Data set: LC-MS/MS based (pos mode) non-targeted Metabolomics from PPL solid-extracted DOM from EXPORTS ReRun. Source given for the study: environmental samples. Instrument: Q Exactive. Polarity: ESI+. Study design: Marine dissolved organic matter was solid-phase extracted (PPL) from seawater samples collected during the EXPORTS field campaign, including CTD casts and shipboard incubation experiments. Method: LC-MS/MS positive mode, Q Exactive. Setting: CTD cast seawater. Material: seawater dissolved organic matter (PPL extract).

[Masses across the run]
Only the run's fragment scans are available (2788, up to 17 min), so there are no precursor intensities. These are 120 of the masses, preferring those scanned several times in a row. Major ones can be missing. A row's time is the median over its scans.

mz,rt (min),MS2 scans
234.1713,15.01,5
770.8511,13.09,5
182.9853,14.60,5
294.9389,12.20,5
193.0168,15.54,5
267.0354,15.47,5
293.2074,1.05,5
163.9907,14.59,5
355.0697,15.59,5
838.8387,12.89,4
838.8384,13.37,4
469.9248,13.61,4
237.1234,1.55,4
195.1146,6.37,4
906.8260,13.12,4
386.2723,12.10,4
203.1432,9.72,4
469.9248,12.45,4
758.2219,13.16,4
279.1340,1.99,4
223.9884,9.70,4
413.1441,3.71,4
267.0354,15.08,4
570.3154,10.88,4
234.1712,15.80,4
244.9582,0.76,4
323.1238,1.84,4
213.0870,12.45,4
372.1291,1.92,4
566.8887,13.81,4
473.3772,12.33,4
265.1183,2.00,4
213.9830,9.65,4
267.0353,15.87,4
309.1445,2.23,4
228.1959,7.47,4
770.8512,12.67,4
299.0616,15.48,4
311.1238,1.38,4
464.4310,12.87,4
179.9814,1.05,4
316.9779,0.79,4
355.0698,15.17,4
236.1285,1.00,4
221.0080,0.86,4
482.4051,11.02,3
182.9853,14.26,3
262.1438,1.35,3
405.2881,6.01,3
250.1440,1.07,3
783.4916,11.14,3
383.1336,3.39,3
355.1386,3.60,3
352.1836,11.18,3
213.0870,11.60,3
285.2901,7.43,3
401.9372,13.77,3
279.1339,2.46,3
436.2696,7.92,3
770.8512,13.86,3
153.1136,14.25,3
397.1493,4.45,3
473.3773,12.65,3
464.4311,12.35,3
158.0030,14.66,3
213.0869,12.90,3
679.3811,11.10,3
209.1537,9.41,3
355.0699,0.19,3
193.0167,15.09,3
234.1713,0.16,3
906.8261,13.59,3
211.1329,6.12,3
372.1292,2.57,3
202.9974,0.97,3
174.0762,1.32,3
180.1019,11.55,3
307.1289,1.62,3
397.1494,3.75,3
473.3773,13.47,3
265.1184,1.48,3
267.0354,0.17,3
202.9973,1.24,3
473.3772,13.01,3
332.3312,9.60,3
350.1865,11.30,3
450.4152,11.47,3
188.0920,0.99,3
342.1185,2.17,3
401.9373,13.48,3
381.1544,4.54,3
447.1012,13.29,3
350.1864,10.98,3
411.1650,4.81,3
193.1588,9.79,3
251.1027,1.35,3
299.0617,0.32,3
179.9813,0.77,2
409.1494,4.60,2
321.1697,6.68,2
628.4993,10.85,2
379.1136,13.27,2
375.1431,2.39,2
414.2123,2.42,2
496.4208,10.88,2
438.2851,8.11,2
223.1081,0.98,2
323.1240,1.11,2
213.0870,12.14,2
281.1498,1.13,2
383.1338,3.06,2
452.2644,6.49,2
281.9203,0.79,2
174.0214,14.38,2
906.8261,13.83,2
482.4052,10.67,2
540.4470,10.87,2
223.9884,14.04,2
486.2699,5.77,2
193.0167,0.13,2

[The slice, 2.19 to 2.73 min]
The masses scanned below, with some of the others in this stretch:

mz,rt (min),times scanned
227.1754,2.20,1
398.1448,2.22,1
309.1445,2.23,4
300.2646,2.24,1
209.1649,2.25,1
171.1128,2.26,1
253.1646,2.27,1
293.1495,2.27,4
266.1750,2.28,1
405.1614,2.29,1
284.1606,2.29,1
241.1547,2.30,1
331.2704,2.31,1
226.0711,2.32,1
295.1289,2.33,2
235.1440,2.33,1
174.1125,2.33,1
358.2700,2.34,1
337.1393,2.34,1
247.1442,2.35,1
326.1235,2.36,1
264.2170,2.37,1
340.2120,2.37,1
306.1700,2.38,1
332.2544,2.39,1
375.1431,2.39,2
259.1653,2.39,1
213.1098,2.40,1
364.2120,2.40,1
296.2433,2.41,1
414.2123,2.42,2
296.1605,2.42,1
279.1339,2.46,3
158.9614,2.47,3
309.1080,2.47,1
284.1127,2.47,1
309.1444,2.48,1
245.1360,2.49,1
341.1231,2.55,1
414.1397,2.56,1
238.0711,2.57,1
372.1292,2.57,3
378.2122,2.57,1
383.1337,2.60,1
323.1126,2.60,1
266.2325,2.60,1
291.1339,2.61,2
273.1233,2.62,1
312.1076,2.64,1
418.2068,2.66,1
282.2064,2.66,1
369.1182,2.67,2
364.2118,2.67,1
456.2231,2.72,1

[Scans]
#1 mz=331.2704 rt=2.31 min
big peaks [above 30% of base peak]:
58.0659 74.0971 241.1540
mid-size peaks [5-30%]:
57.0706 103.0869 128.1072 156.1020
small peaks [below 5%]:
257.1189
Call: By mass alone: 156.1020 C8H14NO2+, 128.1072 C7H14NO+, 103.0869 C4H11N2O+, 74.0971 C4H12N+.

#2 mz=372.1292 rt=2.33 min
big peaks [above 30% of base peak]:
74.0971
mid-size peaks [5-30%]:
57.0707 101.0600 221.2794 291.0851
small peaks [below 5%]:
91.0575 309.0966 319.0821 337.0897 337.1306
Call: Tentative composition C16H22NO9+. Confidence 0.68.
Peaks:
- 319.0821 C16H15O7+ (loss of 2 H2O + NH3)
- 101.0600 C5H9O2+
- 74.0971 C4H12N+
- 57.0707 C4H9+

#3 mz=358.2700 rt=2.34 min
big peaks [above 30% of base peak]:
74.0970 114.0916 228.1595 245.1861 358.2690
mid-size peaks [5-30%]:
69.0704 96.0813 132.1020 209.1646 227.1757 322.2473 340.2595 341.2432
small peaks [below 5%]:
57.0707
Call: [M+H]+ of C18H35N3O4; best candidate, uncertain: 6-[6-(6-aminohexanoylamino)hexanoylamino]hexanoic acid, NCCCCCC(=O)NCCCCCC(=O)NCCCCCC(=O)O. Confidence 0.70.
Structure candidates for C18H35N3O4 [M+H]+, most likely first:
- 6-[6-(6-aminohexanoylamino)hexanoylamino]hexanoic acid, NCCCCCC(=O)NCCCCCC(=O)NCCCCCC(=O)O, p=70%
- none of these, p=30%
Peaks:
- 358.2690 precursor
- 340.2595 C18H34N3O3+ (loss of H2O)
- 245.1861 C12H25N2O3+
- 228.1595 C12H22NO3+
- 227.1757 C12H23N2O2+
- 209.1646 C12H21N2O+
- 132.1020 C6H14NO2+
- 114.0916 C6H12NO+
- 96.0813 C6H10N+
- 74.0970 C4H12N+
- 69.0704 C5H9+
- 57.0707 C4H9+

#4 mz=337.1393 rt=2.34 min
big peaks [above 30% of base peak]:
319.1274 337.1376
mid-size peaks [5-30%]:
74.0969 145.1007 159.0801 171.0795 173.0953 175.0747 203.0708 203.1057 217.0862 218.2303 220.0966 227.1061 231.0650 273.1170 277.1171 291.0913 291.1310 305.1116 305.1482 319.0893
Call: By mass alone: 74.0969 C4H12N+.

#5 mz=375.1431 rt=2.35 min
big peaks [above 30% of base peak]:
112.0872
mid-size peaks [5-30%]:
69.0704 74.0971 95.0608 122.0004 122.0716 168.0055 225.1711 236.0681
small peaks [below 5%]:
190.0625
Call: By mass alone: 122.0716 C6H8N3+, 112.0872 C5H10N3+, 95.0608 C5H7N2+, 74.0971 C4H12N+, 69.0704 C5H9+.

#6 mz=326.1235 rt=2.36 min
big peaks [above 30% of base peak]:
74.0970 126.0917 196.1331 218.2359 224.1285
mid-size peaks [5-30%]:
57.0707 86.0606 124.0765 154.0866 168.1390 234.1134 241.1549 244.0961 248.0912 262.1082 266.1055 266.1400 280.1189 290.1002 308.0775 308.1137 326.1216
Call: Ion C15H20NO7+, likely [M+H]+ of C15H19NO7; structure open. Confidence 0.73.
Peaks:
- 326.1216 precursor
- 308.1137 C15H18NO6+ (loss of H2O)
- 280.1189 C14H18NO5+ (loss of CH2O2)
- 262.1082 C14H16NO4+ (loss of CH2O2 + H2O)
- 234.1134 C13H16NO3+ (loss of C2H4O4)
- 224.1285 C12H18NO3+
- 196.1331 C11H18NO2+
- 154.0866 C8H12NO2+
- 126.0917 C7H12NO+
- 124.0765 C7H10NO+
- 86.0606 C4H8NO+
- 74.0970 C4H12N+
- 57.0707 C4H9+

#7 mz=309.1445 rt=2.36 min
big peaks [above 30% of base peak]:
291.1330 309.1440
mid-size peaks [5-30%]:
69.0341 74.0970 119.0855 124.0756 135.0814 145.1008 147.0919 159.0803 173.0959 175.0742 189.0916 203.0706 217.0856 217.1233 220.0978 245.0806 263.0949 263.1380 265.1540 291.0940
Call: Ion C15H21N2O5+, likely [M+H]+ of C15H20N2O5; structure open. Confidence 0.71.
Peaks:
- 309.1440 precursor
- 245.0806 C14H13O4+
- 220.0978 C12H14NO3+ (loss of C3H7NO2)
- 217.1233 C14H17O2+ (loss of CH4N2O3)
- 217.0856 C13H13O3+ (loss of C2H8N2O2)
- 203.0706 C12H11O3+
- 189.0916 C12H13O2+
- 173.0959 C12H13O+
- 159.0803 C11H11O+
- 147.0919 C9H11N2+
- 145.1008 C11H13+
- 135.0814 C9H11O+
- 124.0756 C7H10NO+
- 119.0855 C9H11+
- 74.0970 C4H12N+
- 69.0341 C4H5O+

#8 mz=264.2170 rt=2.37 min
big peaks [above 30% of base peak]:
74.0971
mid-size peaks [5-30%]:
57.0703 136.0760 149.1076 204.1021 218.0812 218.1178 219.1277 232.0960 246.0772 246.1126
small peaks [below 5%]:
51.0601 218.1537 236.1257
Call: Tentative composition C13H30NO4+. Confidence 0.72.
Peaks:
- 74.0971 C4H12N+
- 57.0703 C4H9+

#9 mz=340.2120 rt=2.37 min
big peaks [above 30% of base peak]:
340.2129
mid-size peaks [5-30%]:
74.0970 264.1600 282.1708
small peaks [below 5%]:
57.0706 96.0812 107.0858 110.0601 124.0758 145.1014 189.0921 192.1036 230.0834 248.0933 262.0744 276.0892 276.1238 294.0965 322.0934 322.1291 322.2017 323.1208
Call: Tentative composition C18H30NO5+. Confidence 0.76.
Peaks:
- 340.2129 precursor
- 322.2017 C18H28NO4+ (loss of H2O)
- 282.1708 C15H24NO4+ (loss of C3H6O)
- 264.1600 C15H22NO3+ (loss of C3H8O2)
- 145.1014 C11H13+
- 124.0758 C7H10NO+
- 110.0601 C6H8NO+
- 107.0858 C8H11+
- 96.0812 C6H10N+
- 74.0970 C4H12N+
- 57.0706 C4H9+

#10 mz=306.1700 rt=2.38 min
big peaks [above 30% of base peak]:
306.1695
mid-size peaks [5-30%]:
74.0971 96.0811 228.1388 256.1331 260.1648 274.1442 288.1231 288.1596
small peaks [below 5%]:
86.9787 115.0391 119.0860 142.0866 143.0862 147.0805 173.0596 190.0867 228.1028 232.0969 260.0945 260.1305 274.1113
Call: Ion C17H24NO4+, likely [M+H]+ of C17H23NO4; structure open. Confidence 0.84.
Peaks:
- 306.1695 precursor
- 288.1596 C17H22NO3+ (loss of H2O)
- 274.1442 C16H20NO3+ (loss of CH4O)
- 260.1648 C16H22NO2+ (loss of CH2O2)
- 256.1331 C16H18NO2+
- 232.0969 C13H14NO3+ (loss of C4H10O)
- 228.1388 C15H18NO+ (loss of C2H6O3)
- 228.1028 C14H14NO2+
- 190.0867 C11H12NO2+
- 173.0596 C11H9O2+
- 147.0805 C10H11O+
- 143.0862 C11H11+
- 142.0866 C7H12NO2+
- 119.0860 C9H11+
- 115.0391 C5H7O3+
- 96.0811 C6H10N+
- 74.0971 C4H12N+

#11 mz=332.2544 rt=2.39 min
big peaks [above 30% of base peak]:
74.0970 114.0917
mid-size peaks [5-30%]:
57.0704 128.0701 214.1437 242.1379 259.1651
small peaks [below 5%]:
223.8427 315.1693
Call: Tentative composition C16H34N3O4+. Confidence 0.61.
Peaks:
- 259.1651 C12H23N2O4+ (loss of C4H11N)
- 214.1437 C11H20NO3+
- 128.0701 C6H10NO2+
- 114.0917 C6H12NO+
- 74.0970 C4H12N+
- 57.0704 C4H9+

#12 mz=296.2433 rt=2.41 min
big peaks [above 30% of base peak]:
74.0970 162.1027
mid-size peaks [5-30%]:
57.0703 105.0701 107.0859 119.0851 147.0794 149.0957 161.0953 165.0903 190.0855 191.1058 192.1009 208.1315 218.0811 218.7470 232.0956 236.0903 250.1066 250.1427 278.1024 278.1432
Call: By mass alone: 74.0970 C4H12N+, 57.0703 C4H9+.

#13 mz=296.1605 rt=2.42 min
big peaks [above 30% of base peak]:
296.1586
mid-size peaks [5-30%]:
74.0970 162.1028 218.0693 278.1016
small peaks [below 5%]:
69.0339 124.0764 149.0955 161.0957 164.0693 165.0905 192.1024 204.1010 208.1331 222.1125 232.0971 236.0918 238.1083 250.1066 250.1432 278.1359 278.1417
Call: Ranked ion formulas (unconfirmed): C14H22N3O4+, score 0.52. The first would be C14H21N3O4 as [M+H]+. Assuming C14H22N3O4+: fragment formulas: 238.1083 C12H16NO4+, 236.0918 C12H14NO4+, 232.0971 C13H14NO3+, 222.1125 C12H16NO3+, 208.1331 C12H18NO2+, 192.1024 C11H14NO2+, 162.1028 C9H12N3+, 161.0957 C11H13O+, 124.0764 C7H10NO+, 74.0970 C4H12N+, 69.0339 C4H5O+.

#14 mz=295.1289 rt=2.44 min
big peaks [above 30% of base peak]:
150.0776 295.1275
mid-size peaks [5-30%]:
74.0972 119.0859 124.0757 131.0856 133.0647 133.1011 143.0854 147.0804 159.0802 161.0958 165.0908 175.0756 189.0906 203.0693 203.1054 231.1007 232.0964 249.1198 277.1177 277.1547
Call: Tentative composition C14H19N2O5+.

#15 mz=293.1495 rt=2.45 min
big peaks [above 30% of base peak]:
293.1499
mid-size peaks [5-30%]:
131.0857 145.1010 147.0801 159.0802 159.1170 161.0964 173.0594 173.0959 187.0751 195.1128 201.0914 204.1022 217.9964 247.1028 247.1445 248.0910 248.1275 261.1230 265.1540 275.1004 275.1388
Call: Tentative composition C15H21N2O4+. Confidence 0.79.
Peaks:
- 293.1499 precursor
- 275.1388 C15H19N2O3+ (loss of H2O)
- 247.1445 C14H19N2O2+ (loss of CH2O2)
- 204.1022 C12H14NO2+ (loss of C3H7NO2)
- 201.0914 C13H13O2+ (loss of C2H8N2O2)
- 195.1128 C10H15N2O2+ (loss of C5H6O2)
- 187.0751 C12H11O2+
- 173.0959 C12H13O+
- 173.0594 C11H9O2+
- 161.0964 C11H13O+
- 159.1170 C12H15+
- 159.0802 C11H11O+
- 147.0801 C10H11O+
- 145.1010 C11H13+
- 131.0857 C10H11+

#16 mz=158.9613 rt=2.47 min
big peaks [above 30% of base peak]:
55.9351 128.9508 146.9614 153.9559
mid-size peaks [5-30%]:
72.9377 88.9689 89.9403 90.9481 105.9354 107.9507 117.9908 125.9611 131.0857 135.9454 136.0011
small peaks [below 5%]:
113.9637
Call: Likely salt cluster ion. Confidence 0.80.

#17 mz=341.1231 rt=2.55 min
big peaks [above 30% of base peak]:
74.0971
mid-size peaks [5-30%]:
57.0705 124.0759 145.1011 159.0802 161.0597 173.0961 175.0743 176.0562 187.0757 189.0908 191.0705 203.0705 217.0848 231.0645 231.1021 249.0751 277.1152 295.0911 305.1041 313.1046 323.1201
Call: Tentative composition C16H21O8+. Some main peaks are unassigned, so the spectrum may be mixed.

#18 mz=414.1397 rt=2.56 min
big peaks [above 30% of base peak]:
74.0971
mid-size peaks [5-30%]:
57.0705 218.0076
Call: By mass alone: 74.0971 C4H12N+, 57.0705 C4H9+.

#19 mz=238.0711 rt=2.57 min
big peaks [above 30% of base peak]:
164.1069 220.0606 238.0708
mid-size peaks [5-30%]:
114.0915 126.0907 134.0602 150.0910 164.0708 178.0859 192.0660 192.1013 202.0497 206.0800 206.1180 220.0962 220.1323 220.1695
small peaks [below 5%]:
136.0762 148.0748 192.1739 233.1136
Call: Tentative composition C11H12NO5+.

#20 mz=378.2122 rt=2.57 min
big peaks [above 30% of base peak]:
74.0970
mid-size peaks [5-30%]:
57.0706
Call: Ranked ion formulas (unconfirmed): C17H32NO8+, score 0.50. By mass alone: 74.0970 C4H12N+.

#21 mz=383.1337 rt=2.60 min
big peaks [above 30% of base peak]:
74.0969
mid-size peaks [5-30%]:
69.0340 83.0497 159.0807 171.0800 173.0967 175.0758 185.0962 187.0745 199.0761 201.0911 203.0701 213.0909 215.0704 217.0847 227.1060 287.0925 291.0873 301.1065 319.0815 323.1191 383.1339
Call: Ion C18H23O9+, likely [M+H]+ of C18H22O9; structure open. Some main peaks are unassigned, so the spectrum may be mixed.

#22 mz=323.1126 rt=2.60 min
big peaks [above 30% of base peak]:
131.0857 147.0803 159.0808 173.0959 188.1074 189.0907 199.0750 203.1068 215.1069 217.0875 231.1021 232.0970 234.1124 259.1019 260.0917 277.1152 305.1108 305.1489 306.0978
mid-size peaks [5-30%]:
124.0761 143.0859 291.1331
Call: Neutral losses: C6H8O6 to 147.0803. By mass alone: 143.0859 C11H11+, 131.0857 C10H11+, 124.0761 C7H10NO+.

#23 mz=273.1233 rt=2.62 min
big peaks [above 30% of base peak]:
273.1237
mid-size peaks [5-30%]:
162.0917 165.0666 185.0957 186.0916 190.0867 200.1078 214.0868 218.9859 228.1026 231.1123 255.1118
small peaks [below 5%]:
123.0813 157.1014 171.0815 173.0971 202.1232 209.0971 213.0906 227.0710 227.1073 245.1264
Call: Tentative composition C15H17N2O3+. Confidence 0.60.
Peaks:
- 273.1237 precursor
- 228.1026 C14H14NO2+ (loss of CH3NO)
- 227.0710 C14H11O3+ (loss of CH6N2)
- 214.0868 C13H12NO2+ (loss of C2H5NO)
- 202.1232 C13H16NO+ (loss of C2HNO2)
- 200.1078 C13H14NO+ (loss of C2H3NO2)
- 190.0867 C11H12NO2+ (loss of C4H5NO)
- 186.0916 C12H12NO+ (loss of C3H5NO2)
- 185.0957 C13H13O+ (loss of C2H4N2O2)
- 173.0971 C12H13O+
- 171.0815 C12H11O+
- 165.0666 C8H9N2O2+
- 162.0917 C10H12NO+
- 157.1014 C12H13+
- 123.0813 C8H11O+

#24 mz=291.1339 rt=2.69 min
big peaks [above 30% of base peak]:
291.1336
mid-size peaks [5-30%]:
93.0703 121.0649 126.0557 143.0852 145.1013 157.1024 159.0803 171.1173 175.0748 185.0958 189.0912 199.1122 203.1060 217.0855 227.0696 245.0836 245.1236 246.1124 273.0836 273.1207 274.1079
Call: Tentative composition C15H19N2O4+. Confidence 0.90.
Peaks:
- 291.1336 precursor
- 274.1079 C15H16NO4+ (loss of NH3)
- 246.1124 C14H16NO3+ (loss of CH3NO)
- 217.0855 C13H13O3+ (loss of C2H6N2O)
- 199.1122 C14H15O+ (loss of CH4N2O3)
- 189.0912 C12H13O2+
- 185.0958 C13H13O+
- 175.0748 C11H11O2+
- 171.1173 C13H15+
- 159.0803 C11H11O+
- 157.1024 C12H13+
- 145.1013 C11H13+
- 143.0852 C11H11+
- 126.0557 C6H8NO2+
- 121.0649 C8H9O+
- 93.0703 C7H9+

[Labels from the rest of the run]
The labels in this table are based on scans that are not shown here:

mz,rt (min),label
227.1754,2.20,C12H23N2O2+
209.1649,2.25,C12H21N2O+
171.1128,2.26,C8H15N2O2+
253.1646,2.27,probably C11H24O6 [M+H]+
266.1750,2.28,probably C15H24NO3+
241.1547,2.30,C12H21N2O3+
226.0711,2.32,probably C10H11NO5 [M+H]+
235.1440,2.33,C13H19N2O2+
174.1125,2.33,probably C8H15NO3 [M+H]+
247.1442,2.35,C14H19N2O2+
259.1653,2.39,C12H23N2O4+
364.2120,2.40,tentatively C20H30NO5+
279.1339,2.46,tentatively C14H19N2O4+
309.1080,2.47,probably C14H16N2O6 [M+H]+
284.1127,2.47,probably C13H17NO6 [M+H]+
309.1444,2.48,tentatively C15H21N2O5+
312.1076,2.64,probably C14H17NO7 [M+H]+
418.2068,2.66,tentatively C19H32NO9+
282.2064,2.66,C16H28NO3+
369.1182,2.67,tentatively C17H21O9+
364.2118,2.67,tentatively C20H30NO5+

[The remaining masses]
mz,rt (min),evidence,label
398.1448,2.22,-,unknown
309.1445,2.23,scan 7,probably C15H20N2O5 [M+H]+
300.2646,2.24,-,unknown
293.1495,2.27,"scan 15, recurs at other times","tentatively C15H21N2O4+ (perhaps background, or a peak's tail)"
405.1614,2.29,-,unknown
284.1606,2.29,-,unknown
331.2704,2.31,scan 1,unknown
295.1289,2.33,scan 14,tentatively C14H19N2O5+
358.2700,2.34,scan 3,"tentatively 6-[6-(6-aminohexanoylamino)hexanoylamino]hexanoic acid, C18H35N3O4 [M+H]+, usually a lab contaminant"
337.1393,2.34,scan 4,unknown
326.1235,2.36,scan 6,probably C15H19NO7 [M+H]+
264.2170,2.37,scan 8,tentatively C13H30NO4+
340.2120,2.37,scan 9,tentatively C18H30NO5+
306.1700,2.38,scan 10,probably C17H23NO4 [M+H]+
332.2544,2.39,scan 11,tentatively C16H34N3O4+
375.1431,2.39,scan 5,unknown
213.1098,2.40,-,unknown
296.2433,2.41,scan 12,unknown
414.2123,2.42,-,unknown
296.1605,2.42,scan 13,unknown
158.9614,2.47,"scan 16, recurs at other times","probably a salt cluster ion (perhaps background, or a peak's tail)"
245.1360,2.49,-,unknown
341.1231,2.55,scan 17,tentatively C16H21O8+ (the spectrum may be mixed)
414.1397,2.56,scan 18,unknown
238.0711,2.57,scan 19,tentatively C11H12NO5+
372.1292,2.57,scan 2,tentatively C16H22NO9+
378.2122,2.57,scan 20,unknown
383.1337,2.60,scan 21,probably C18H22O9 [M+H]+ (the spectrum may be mixed)
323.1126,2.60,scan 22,unknown
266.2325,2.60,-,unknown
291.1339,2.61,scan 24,tentatively C15H19N2O4+
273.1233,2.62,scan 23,tentatively C15H17N2O3+
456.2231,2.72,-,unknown